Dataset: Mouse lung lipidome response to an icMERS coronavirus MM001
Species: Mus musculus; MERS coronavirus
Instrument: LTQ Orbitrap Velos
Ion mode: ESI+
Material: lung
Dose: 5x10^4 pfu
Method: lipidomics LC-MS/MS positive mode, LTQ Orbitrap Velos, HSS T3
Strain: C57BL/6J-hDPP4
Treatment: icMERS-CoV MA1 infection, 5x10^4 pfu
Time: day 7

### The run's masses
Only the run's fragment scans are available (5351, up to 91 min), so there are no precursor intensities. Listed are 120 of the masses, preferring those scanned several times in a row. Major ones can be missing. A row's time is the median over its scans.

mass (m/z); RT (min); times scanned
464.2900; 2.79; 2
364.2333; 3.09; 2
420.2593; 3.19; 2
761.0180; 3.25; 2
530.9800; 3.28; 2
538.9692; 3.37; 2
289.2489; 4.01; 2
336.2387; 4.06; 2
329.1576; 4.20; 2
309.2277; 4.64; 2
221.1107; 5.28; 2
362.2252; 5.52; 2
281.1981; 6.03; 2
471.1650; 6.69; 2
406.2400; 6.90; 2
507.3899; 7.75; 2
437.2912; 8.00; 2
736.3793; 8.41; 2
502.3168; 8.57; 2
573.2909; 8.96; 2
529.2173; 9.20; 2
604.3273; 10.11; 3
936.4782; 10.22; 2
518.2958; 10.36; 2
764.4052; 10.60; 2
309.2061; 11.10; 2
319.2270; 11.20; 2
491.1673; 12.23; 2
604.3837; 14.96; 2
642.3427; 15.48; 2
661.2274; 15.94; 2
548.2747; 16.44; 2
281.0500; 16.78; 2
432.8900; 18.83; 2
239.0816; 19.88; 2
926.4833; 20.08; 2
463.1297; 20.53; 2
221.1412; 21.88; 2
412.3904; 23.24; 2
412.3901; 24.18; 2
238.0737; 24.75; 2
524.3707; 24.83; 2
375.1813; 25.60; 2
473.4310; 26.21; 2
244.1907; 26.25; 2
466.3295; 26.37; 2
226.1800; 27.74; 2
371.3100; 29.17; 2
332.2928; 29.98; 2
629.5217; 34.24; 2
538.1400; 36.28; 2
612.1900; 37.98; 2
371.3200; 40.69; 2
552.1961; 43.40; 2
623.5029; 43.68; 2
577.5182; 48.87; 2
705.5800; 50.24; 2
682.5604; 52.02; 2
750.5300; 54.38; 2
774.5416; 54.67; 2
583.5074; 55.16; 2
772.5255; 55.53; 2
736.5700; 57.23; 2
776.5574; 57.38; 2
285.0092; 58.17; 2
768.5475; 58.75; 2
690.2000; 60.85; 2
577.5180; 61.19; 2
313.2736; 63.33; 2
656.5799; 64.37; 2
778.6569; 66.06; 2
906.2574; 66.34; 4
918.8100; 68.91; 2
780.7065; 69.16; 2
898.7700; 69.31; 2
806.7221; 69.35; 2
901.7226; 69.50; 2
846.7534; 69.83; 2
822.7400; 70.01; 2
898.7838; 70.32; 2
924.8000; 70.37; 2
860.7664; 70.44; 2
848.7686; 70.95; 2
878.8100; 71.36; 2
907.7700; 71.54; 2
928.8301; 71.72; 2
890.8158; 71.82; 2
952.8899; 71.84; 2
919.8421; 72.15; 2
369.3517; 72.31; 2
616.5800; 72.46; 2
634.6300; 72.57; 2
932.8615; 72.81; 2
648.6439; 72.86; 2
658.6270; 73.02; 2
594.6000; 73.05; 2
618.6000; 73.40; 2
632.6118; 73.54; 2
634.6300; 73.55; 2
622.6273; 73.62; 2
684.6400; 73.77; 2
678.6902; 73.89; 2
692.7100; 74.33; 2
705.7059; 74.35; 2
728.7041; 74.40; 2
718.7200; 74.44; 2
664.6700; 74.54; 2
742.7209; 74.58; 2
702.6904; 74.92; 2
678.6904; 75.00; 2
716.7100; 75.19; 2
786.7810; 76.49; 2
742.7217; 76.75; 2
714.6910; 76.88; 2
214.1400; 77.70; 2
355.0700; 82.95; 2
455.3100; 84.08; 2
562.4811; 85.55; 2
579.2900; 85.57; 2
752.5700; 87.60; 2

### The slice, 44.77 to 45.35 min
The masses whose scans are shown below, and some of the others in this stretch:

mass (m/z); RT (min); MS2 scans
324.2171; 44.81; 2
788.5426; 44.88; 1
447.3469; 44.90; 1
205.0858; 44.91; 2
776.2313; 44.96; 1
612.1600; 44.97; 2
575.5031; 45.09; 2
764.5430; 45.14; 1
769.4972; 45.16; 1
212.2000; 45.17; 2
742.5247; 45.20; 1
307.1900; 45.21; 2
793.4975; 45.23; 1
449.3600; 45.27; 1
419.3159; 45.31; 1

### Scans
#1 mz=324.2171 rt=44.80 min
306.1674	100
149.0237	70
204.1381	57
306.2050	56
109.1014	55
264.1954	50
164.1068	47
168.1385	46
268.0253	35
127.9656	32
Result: Ion formula probably C18H30NO4+.
Chance of each structure for C18H29NO4 [M+H]+:
  Lycofawcine, CC(=O)OC1CC2C(O)C(C)CC34C1CCCN3CCCC24O 0.12
  something else 0.88
Assigned peaks:
  306.2050: C18H28NO3+ (loss of H2O)
  264.1954: C16H26NO2+ (loss of C2H4O2)
  204.1381: C13H18NO+
  168.1385: C10H18NO+
  164.1068: C10H14NO+
  149.0237: C8H5O3+
  109.1014: C8H13+

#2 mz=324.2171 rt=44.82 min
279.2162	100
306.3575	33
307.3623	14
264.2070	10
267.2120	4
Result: Ion formula probably C18H30NO4+. This scan alone may not settle the call. Some main peaks are unassigned, so the spectrum may be mixed.

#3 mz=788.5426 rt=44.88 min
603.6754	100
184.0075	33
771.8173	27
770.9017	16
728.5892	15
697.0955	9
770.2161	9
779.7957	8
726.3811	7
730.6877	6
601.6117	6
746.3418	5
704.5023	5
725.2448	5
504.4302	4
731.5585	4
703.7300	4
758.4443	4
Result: Ion formula probably C42H79NO10P+. Some main peaks are unassigned, so the spectrum may be mixed.

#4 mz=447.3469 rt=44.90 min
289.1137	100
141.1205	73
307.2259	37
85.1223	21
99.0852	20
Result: Ion C28H47O4+, likely [M+H]+ of C28H46O4; structure open. Some main peaks are unassigned, so the spectrum may be mixed.

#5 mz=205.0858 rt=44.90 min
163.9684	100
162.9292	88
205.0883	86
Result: Reads as siloxane background ion. This scan alone may not settle the call.

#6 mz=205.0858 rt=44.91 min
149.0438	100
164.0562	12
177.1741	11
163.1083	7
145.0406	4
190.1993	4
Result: Reads as siloxane background ion.

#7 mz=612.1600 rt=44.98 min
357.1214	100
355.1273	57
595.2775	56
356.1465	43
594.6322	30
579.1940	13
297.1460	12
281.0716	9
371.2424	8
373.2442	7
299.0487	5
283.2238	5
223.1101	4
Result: Reads as siloxane background ion. This scan alone may not settle the call.

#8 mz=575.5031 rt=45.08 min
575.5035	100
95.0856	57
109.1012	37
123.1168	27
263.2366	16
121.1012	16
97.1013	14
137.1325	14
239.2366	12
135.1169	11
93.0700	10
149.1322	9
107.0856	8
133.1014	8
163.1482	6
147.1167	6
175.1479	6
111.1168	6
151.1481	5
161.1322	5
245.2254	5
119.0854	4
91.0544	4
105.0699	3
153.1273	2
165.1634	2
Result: Ion C37H67O4+, likely [M+H-H2O]+ of C37H68O5; structure open. Likely class: Glycerolipids.
Assigned peaks:
  575.5035: C37H67O4+ precursor
  263.2366: C18H31O+
  245.2254: C18H29+
  239.2366: C16H31O+
  175.1479: C13H19+
  165.1634: C12H21+
  163.1482: C12H19+
  161.1322: C12H17+
  153.1273: C10H17O+
  151.1481: C11H19+
  149.1322: C11H17+
  147.1167: C11H15+
  137.1325: C10H17+
  135.1169: C10H15+
  133.1014: C10H13+
  123.1168: C9H15+
  121.1012: C9H13+
  119.0854: C9H11+
  111.1168: C8H15+
  109.1012: C8H13+
  107.0856: C8H11+
  105.0699: C8H9+
  97.1013: C7H13+
  95.0856: C7H11+
  93.0700: C7H9+
  91.0544: C7H7+

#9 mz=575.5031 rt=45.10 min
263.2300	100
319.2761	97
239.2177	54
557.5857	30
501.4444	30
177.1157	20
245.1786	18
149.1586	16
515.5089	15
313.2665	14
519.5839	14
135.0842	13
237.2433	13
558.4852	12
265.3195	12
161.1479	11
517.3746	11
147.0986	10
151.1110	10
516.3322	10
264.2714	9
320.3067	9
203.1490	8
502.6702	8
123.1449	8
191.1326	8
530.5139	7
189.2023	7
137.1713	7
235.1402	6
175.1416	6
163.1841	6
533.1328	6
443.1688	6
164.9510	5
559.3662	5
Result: The ion is C37H67O4+. This scan alone may not settle the call.

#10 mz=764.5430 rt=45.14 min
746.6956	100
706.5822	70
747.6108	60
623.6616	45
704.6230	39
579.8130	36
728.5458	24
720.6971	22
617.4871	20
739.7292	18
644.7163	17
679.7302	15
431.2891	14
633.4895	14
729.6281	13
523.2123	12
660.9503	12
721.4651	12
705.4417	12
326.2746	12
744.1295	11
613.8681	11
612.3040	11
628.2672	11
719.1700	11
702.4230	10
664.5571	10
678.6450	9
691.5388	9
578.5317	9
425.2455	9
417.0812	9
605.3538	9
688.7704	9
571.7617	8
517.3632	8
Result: Ion formula probably C40H79NO10P+. Some main peaks are unassigned, so the spectrum may be mixed.

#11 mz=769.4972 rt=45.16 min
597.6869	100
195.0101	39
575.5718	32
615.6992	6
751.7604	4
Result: Ion formula probably C40H75NaO10P+. This ion alone may not settle the call. Some main peaks are unassigned, so the spectrum may be mixed.

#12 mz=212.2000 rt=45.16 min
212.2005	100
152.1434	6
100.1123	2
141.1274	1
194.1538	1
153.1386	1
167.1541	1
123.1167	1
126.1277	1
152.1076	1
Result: The ion is C13H26NO+.
Assigned peaks:
  212.2005: C13H26NO+ precursor
  152.1434: C10H18N+ (loss of C3H8O)
  141.1274: C9H17O+ (loss of C4H9N)
  126.1277: C8H16N+ (loss of C5H10O)
  123.1167: C9H15+ (loss of C4H11NO)
  100.1123: C6H14N+

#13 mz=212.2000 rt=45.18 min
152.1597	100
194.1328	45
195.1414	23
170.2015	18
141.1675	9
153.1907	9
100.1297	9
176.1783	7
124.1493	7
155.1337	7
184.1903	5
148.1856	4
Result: The ion is C13H26NO+. This scan alone may not settle the call. Some main peaks are unassigned, so the spectrum may be mixed.

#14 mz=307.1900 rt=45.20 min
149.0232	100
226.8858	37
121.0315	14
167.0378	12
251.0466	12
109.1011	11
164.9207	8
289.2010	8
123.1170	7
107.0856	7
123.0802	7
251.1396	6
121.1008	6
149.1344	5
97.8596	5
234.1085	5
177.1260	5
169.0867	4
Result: Ion C18H27O4+, likely [M+H]+ of C18H26O4; structure open. Likely class: Benzene and substituted derivatives.
Assigned peaks:
  169.0867: C9H13O3+
  149.0232: C8H5O3+
  123.1170: C9H15+
  123.0802: C8H11O+
  121.1008: C9H13+
  109.1011: C8H13+
  107.0856: C8H11+

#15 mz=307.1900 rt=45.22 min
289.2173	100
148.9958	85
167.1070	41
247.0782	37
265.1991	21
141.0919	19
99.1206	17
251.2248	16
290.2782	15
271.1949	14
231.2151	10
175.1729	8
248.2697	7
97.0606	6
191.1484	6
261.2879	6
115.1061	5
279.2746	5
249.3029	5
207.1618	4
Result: The ion is C18H27O4+. This scan alone may not settle the call. Some main peaks are unassigned, so the spectrum may be mixed.

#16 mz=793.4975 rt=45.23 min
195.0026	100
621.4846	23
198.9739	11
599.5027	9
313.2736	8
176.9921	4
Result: Ion C42H75NaO10P+, likely [M+Na]+ of C42H75O10P; structure open. Likely class: Glycerophospholipids.
Assigned peaks:
  313.2736: C19H37O3+
  195.0026: C3H9NaO6P+
  176.9921: C3H7NaO5P+

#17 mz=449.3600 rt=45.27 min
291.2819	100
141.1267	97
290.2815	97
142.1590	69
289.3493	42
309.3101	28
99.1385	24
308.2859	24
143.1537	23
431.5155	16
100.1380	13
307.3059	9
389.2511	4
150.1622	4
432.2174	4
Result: Low-mass fragments fit 143.1537 C8H19N2+, 142.1590 C9H20N+. Formula: undetermined. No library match.

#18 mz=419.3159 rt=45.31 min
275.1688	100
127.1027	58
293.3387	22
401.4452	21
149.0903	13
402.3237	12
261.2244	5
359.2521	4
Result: Ion formula probably C26H43O4+. Some main peaks are unassigned, so the spectrum may be mixed.

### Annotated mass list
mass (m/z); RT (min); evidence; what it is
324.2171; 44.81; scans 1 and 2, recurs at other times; tentatively C18H30NO4+ (perhaps background, or a peak's tail)
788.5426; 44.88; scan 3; tentatively C42H79NO10P+ (the spectrum may be mixed)
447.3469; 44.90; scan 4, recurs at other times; probably C28H46O4 [M+H]+ (the spectrum may be mixed) (perhaps background, or a peak's tail)
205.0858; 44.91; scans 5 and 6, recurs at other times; probably a siloxane background ion (perhaps background, or a peak's tail)
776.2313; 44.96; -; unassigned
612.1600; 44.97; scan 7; probably a siloxane background ion
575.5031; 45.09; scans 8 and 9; probably C37H68O5 [M+H-H2O]+
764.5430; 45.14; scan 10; tentatively C40H79NO10P+ (the spectrum may be mixed)
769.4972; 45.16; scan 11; tentatively C40H75NaO10P+ (the spectrum may be mixed)
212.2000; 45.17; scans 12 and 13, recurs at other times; C13H26NO+ (perhaps background, or a peak's tail)
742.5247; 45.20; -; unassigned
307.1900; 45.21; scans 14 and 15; probably C18H26O4 [M+H]+
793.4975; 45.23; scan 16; probably C42H75O10P [M+Na]+
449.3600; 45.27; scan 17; unassigned
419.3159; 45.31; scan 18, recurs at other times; tentatively C26H43O4+ (the spectrum may be mixed) (perhaps background, or a peak's tail)